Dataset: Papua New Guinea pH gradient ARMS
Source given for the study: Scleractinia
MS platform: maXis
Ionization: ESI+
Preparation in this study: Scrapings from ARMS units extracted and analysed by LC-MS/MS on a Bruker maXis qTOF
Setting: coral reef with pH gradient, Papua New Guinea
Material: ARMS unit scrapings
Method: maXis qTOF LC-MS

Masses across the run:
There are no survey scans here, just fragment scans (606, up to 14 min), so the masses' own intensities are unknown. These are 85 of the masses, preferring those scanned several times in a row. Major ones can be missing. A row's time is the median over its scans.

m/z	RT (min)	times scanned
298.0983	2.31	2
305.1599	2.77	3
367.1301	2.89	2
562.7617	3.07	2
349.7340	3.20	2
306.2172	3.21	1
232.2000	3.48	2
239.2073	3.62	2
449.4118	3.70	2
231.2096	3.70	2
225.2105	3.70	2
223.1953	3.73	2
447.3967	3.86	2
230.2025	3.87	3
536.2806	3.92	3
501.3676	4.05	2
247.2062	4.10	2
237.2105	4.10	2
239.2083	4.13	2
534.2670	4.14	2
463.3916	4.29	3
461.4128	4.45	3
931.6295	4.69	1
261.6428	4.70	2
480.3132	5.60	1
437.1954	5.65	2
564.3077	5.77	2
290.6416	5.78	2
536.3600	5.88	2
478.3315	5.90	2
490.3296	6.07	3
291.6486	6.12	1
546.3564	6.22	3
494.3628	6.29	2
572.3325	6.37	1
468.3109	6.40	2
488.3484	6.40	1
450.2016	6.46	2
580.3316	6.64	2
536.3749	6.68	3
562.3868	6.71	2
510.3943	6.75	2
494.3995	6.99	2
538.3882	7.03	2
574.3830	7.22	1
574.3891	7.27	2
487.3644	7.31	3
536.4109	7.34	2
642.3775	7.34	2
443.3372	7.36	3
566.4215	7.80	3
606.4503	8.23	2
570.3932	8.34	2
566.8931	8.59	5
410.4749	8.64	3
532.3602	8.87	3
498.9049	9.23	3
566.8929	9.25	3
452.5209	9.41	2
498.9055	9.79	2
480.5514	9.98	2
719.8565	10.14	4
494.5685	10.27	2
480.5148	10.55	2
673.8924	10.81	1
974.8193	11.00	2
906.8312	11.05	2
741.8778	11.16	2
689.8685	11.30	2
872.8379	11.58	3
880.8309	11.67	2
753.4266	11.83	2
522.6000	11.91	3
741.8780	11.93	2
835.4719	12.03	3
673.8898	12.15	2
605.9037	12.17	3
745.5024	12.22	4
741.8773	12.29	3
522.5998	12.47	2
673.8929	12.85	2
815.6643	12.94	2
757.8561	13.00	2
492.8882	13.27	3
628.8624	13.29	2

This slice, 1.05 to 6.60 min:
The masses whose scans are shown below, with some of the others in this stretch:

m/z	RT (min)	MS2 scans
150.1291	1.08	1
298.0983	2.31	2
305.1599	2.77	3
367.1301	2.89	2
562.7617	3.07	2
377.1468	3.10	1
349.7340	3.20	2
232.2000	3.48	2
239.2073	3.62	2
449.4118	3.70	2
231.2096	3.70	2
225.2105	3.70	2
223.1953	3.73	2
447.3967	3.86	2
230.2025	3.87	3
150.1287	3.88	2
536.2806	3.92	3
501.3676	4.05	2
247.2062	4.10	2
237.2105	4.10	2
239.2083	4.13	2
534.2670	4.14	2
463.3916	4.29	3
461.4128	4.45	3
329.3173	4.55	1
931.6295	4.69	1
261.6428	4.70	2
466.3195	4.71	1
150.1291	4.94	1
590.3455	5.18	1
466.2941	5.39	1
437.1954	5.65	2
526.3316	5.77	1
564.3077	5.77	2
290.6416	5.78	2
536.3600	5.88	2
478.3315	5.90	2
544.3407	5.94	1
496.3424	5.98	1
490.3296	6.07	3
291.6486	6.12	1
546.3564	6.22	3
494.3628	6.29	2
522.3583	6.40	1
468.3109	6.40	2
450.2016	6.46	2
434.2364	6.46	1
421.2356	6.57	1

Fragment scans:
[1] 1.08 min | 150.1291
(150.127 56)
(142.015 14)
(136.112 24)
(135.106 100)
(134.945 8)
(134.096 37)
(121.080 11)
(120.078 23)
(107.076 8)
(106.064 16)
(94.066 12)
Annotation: Ion formula probably C10H16N+. This scan alone may not settle the call. (p = 0.71).
Peak formulas, by exact mass:
- 150.127 precursor
- 134.096 C9H12N+
- 106.064 C7H8N+
- 94.066 C6H8N+

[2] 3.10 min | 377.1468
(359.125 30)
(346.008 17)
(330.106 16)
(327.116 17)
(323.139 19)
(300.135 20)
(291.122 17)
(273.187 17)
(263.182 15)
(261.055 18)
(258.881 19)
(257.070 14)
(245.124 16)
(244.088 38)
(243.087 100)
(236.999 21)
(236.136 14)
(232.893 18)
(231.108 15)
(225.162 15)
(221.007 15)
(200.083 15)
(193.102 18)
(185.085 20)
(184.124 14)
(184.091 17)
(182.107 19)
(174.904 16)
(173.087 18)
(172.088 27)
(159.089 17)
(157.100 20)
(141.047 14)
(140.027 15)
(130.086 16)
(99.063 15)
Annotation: [M+H]+ of C17H20N4O6; best candidate, uncertain: Riboflavin, Cc1cc2nc3c(=O)[nH]c(=O)nc-3n(CC(O)C(O)C(O)CO)c2cc1C. (p = 0.62).
Candidates for C17H20N4O6 [M+H]+, with the chance of each:
- Riboflavin, Cc1cc2nc3c(=O)[nH]c(=O)nc-3n(CC(O)C(O)C(O)CO)c2cc1C, p=0.62
- Cc1ccc2c(nc3c(=O)[nH]c(=O)nc-3n2CC(O)C(O)C(O)CO)c1C, p=0.07
- none of these, p=0.31
Peak formulas, by exact mass:
- 330.106 C16H16N3O5+
- 300.135 C16H18N3O3+
- 245.124 C9H17N4O4+
- 236.136 C12H18N3O2+
- 231.108 C8H15N4O4+
- 193.102 C15H13+
- 184.091 C4H14N3O5+
- 172.088 C10H10N3+
- 157.100 C12H13+
- 130.086 C6H12NO2+

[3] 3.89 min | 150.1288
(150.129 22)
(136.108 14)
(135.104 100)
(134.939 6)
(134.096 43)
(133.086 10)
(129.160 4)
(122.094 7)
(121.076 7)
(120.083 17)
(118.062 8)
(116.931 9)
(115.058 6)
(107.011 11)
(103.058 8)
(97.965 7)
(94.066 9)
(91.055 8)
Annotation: Ion formula probably C10H16N+. This scan alone may not settle the call. (p = 0.80).
Peak formulas, by exact mass:
- 150.129 precursor
- 134.096 C9H12N+
- 94.066 C6H8N+
- 91.055 C7H7+

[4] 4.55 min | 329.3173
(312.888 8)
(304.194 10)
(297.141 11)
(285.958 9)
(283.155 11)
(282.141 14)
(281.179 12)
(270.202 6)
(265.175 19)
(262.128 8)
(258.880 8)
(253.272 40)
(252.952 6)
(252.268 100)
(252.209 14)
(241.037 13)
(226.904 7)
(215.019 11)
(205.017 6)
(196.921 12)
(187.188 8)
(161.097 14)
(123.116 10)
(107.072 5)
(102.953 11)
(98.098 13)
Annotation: Ion formula probably C19H41N2O2+. This scan alone may not settle the call. Much of the strong signal is not assigned to this ion.

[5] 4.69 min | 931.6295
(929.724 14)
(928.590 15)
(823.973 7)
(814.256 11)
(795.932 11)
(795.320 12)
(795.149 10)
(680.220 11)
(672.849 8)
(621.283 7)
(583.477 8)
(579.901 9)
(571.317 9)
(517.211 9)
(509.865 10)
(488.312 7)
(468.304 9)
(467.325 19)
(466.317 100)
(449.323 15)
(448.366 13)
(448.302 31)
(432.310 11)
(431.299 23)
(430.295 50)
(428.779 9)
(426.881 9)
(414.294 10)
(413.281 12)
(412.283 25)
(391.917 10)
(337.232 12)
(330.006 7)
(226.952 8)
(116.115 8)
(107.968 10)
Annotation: Ion formula probably C52H87N2O12+. (p = 0.59).
Peak formulas, by exact mass:
- 621.283 C32H45O12+
- 571.317 C28H47N2O10+
- 488.312 C32H42NO3+
- 466.317 C26H44NO6+
- 448.366 C24H50NO6+
- 432.310 C26H42NO4+
- 430.295 C26H40NO4+
- 412.283 C26H38NO3+

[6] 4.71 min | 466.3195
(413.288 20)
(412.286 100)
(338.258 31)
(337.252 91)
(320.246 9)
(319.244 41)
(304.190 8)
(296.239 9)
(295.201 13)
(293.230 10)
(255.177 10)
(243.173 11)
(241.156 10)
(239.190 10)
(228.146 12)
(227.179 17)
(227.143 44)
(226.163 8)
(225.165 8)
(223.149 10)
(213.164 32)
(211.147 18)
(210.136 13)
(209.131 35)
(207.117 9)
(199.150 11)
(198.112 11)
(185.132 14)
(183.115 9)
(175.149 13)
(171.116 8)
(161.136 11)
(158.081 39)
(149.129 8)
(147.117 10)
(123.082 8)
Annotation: [M+H]+ of C26H43NO6; best candidate, uncertain: glycocholic acid, CC(CCC(=O)NCC(=O)O)C1CCC2C3C(O)CC4CC(O)CCC4(C)C3CC(O)C12C. (p = 0.66). Likely class: Steroids and steroid derivatives. This scan alone may not settle the call.
Candidates for C26H43NO6 [M+H]+, with the chance of each:
- glycocholic acid, CC(CCC(=O)NCC(=O)O)C1CCC2C3C(O)CC4CC(O)CCC4(C)C3CC(O)C12C, p=0.66
- CC(CCC(=O)NCC(=O)O)C1CCC2C3(O)CCC4CC(O)CCC4(C)C3CC(O)C12C, p=0.09
- none of these, p=0.25
Peak formulas, by exact mass:
- 412.286 C26H38NO3+
- 337.252 C24H33O+
- 304.190 C18H26NO3+
- 293.230 C15H33O5+
- 243.173 C17H23O+
- 241.156 C17H21O+
- 227.179 C17H23+
- 227.143 C16H19O+
- 225.165 C17H21+
- 223.149 C17H19+
- 213.164 C16H21+
- 211.147 C16H19+
- 209.131 C16H17+
- 207.117 C16H15+
- 198.112 C10H16NO3+
- 185.132 C14H17+
- 183.115 C14H15+
- 175.149 C13H19+
- 171.116 C13H15+
- 158.081 C7H12NO3+
- 147.117 C11H15+
- 123.082 C8H11O+

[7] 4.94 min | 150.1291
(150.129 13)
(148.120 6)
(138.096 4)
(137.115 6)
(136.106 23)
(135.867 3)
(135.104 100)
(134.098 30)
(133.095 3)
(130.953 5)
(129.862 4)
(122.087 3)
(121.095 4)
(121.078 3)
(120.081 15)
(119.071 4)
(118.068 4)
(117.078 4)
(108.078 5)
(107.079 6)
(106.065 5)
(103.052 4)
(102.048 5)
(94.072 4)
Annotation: Ion formula probably C10H16N+. This scan alone may not settle the call. (p = 0.80).
Peak formulas, by exact mass:
- 150.129 precursor
- 120.081 C8H10N+
- 106.065 C7H8N+

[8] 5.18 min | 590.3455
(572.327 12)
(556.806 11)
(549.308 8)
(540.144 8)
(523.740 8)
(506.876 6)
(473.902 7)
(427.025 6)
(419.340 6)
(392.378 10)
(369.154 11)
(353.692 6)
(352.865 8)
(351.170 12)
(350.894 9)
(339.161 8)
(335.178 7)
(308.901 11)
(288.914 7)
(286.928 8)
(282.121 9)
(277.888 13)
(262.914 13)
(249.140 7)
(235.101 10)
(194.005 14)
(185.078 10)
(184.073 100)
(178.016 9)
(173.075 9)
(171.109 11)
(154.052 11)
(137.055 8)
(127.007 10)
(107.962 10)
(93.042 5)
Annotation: Ion formula probably C29H53NO9P+. (p = 0.75).
Peak formulas, by exact mass:
- 572.327 C29H51NO8P+
- 194.005 CH9NO8P+

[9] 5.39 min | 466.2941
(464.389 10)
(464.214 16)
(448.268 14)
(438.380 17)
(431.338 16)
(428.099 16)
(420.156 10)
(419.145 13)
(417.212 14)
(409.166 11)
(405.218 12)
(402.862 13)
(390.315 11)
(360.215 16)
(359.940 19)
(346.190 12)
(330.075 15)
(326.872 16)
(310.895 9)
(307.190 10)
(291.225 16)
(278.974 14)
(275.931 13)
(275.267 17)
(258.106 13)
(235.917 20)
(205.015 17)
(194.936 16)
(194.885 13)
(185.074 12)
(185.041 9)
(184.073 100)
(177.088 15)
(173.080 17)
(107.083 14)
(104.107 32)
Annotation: A weak lead: LPC 14:1, C22H44NO7P, [M+H]+. Much of the strong signal is not assigned to this ion.

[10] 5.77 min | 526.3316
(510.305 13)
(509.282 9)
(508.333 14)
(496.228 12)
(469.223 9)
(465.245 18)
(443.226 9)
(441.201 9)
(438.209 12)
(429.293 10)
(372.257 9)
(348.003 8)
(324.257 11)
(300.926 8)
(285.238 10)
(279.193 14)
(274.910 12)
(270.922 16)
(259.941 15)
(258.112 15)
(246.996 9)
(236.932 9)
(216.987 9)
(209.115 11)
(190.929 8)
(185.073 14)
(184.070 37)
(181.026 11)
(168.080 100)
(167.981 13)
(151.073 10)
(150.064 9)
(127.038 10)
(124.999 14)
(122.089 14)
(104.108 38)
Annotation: Ion formula probably C28H49NO6P+. This scan alone may not settle the call. (p = 0.82).
Peak formulas, by exact mass:
- 279.193 C17H27O3+
- 216.987 C7H6O6P+
- 209.115 C12H17O3+
- 127.038 C6H7O3+
- 124.999 C2H6O4P+
- 104.108 C5H14NO+

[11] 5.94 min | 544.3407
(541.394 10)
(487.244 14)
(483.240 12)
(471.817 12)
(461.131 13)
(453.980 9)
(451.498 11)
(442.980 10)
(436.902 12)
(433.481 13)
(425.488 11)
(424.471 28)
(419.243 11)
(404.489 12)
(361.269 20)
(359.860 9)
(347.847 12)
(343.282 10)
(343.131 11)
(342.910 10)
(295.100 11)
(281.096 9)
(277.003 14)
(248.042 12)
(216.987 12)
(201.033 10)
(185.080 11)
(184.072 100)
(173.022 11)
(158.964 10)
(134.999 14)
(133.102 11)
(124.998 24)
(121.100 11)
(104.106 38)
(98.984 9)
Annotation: Ion formula probably C28H51NO7P+. (p = 0.57). Likely class: Glycerophospholipids.
Peak formulas, by exact mass:
- 343.282 C20H39O4+
- 343.131 C16H24O6P+
- 216.987 C7H6O6P+
- 185.080 C9H13O4+
- 184.072 C5H15NO4P+
- 133.102 C10H13+
- 124.998 C2H6O4P+
- 121.100 C9H13+
- 104.106 C5H14NO+
- 98.984 H4O4P+

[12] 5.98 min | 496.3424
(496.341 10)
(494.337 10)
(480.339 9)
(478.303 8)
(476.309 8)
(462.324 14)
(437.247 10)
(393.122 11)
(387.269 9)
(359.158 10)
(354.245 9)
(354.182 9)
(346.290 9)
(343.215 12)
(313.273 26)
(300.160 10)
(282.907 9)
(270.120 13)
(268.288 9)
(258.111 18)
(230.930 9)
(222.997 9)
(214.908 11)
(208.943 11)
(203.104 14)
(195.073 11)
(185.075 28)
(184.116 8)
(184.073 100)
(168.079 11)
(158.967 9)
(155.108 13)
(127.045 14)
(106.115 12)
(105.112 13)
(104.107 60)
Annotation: Composition C24H51NO7P+; not identified further. (p = 0.97). Likely class: Glycerophospholipids.
Peak formulas, by exact mass:
- 313.273 C19H37O3+
- 203.104 C13H15O2+
- 104.107 C5H14NO+

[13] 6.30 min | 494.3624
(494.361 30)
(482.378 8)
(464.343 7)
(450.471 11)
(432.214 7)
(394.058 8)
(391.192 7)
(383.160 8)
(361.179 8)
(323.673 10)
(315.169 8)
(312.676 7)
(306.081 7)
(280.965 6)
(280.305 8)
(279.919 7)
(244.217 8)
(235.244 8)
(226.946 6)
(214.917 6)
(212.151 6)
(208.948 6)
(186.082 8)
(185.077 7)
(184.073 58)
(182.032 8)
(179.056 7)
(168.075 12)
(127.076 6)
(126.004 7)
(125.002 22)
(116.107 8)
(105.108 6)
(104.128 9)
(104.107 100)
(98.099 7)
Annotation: Probably LPC O-17:1, C25H52NO6P, as [M+H]+. (p = 0.74).
Peak formulas, by exact mass:
- 494.361 precursor
- 464.343 C24H51NO5P+
- 127.076 C7H11O2+
- 116.107 C6H14NO+
- 104.107 C5H14NO+

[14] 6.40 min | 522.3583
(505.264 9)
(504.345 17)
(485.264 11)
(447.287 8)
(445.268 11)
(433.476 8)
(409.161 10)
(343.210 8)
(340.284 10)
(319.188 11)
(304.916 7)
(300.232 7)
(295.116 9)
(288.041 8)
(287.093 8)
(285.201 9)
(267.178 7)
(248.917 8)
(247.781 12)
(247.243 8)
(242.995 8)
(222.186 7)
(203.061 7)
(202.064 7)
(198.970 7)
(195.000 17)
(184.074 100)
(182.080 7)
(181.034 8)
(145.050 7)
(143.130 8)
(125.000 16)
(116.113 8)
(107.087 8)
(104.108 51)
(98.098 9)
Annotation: Ion formula probably C26H53NO7P+. (p = 0.88). Likely class: Glycerophospholipids.
Peak formulas, by exact mass:
- 504.345 C26H51NO6P+
- 447.287 C23H44O6P+
- 445.268 C23H42O6P+
- 340.284 C20H38NO3+
- 247.243 C18H31+
- 222.186 C14H24NO+
- 182.080 C9H12NO3+
- 145.050 C6H9O4+
- 125.000 C2H6O4P+
- 107.087 C8H11+
- 104.108 C5H14NO+

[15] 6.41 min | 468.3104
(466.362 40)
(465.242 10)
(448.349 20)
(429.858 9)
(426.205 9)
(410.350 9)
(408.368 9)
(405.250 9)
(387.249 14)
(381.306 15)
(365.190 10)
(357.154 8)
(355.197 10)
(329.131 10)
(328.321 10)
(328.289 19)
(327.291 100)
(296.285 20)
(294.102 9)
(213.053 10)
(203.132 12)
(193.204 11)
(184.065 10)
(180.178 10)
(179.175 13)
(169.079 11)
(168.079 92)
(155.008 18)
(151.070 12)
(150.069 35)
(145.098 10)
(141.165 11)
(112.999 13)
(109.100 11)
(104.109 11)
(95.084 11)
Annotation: Ion formula probably C22H47NO7P+. (p = 0.57).
Peak formulas, by exact mass:
- 387.249 C17H40O7P+
- 328.321 C20H42NO2+
- 327.291 C20H39O3+
- 155.008 C3H8O5P+
- 141.165 C10H21+
- 112.999 CH6O4P+
- 109.100 C8H13+
- 95.084 C7H11+

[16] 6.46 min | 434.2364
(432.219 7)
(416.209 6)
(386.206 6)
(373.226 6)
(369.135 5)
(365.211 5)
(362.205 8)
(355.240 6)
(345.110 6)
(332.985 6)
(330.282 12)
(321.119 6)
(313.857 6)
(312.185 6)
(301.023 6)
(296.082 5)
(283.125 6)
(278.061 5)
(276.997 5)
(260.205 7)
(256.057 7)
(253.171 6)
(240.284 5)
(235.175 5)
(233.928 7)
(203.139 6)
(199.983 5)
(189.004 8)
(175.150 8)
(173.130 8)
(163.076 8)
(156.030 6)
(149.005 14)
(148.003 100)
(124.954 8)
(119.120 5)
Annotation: C22H37NNaO4S+; most likely C22H37NO4S as [M+Na]+. No structure assigned. Another ion of the same compound would help confirm this. (p = 0.75).
Peak formulas, by exact mass:
- 260.205 C14H30NOS+
- 235.175 C12H27O2S+
- 203.139 C12H20NaO+
- 163.076 C10H11O2+
- 156.030 C6H6NO4+

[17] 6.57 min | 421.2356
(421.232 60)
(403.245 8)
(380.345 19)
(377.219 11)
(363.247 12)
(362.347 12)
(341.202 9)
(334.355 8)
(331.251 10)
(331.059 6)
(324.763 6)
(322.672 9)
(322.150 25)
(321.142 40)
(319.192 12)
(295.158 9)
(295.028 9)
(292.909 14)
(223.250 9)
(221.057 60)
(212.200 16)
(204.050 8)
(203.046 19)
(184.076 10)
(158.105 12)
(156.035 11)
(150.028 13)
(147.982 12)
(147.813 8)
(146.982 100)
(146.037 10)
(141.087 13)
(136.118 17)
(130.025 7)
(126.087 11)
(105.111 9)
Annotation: [M+Na]+ of C18H39O7P; best candidate, uncertain: Tri(butoxyethyl)phosphate, CCCCOCCOP(=O)(OCCOCCCC)OCCOCCCC. (p = 0.62). Likely class: Organic phosphoric acids and derivatives.
Candidates for C18H39O7P [M+Na]+, with the chance of each:
- Tri(butoxyethyl)phosphate, CCCCOCCOP(=O)(OCCOCCCC)OCCOCCCC, p=0.66
- none of these, p=0.34
Peak formulas, by exact mass:
- 421.232 precursor
- 321.142 C12H27NaO6P+
- 141.087 C6H14NaO2+

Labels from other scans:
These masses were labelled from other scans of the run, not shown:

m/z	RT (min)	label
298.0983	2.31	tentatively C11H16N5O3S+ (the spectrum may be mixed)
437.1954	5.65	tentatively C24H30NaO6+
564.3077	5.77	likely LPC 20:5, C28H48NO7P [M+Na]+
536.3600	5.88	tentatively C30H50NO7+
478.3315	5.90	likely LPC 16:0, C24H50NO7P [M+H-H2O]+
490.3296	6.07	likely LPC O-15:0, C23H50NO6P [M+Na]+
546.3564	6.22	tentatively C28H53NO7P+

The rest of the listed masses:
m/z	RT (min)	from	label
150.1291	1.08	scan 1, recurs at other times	tentatively C10H16N+ (perhaps background, or a peak's tail)
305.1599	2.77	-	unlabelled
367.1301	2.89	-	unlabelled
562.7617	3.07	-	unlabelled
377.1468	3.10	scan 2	tentatively Riboflavin, C17H20N4O6 [M+H]+
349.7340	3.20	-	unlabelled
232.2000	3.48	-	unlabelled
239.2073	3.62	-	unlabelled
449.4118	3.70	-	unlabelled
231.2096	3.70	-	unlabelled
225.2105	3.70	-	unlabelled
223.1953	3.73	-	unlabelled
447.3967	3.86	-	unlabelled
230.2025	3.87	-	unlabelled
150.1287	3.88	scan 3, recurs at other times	tentatively C10H16N+ (perhaps background, or a peak's tail)
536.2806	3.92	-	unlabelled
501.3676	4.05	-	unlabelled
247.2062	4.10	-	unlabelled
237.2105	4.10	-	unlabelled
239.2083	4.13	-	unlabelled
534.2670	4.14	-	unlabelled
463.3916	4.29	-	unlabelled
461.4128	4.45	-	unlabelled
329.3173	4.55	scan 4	tentatively C19H41N2O2+ (the spectrum may be mixed)
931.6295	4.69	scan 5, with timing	probably [2M+H]+ of the molecule that gives 466.3195 (tentatively glycocholic acid)
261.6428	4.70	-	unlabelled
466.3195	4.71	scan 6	tentatively glycocholic acid, C26H43NO6 [M+H]+
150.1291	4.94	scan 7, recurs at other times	tentatively C10H16N+ (perhaps background, or a peak's tail)
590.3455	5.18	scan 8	tentatively C29H53NO9P+
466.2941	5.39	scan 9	tentatively LPC 14:1, C22H44NO7P [M+H]+ (the spectrum may be mixed)
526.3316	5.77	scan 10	tentatively C28H49NO6P+
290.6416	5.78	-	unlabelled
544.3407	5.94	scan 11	tentatively C28H51NO7P+
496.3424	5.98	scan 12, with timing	probably [M+H]+ of the molecule that gives 478.3315 (likely LPC 16:0)
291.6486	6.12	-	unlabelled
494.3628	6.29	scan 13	likely LPC O-17:1, C25H52NO6P [M+H]+
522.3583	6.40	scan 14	tentatively C26H53NO7P+
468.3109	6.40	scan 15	tentatively C22H47NO7P+
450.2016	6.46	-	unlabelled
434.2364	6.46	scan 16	probably C22H37NO4S [M+Na]+
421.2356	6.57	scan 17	tentatively Tri(butoxyethyl)phosphate, C18H39O7P [M+Na]+, usually a lab contaminant

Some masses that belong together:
- At 4.71 min, 2 masses probably come from one molecule, tentatively glycocholic acid (C26H43NO6): 466.3195 [M+H]+ and 931.6295 [2M+H]+.
- At 5.90 min, 2 masses probably come from one molecule, likely LPC 16:0 (C24H50NO7P): 478.3315 [M+H-H2O]+ and 496.3424 [M+H]+.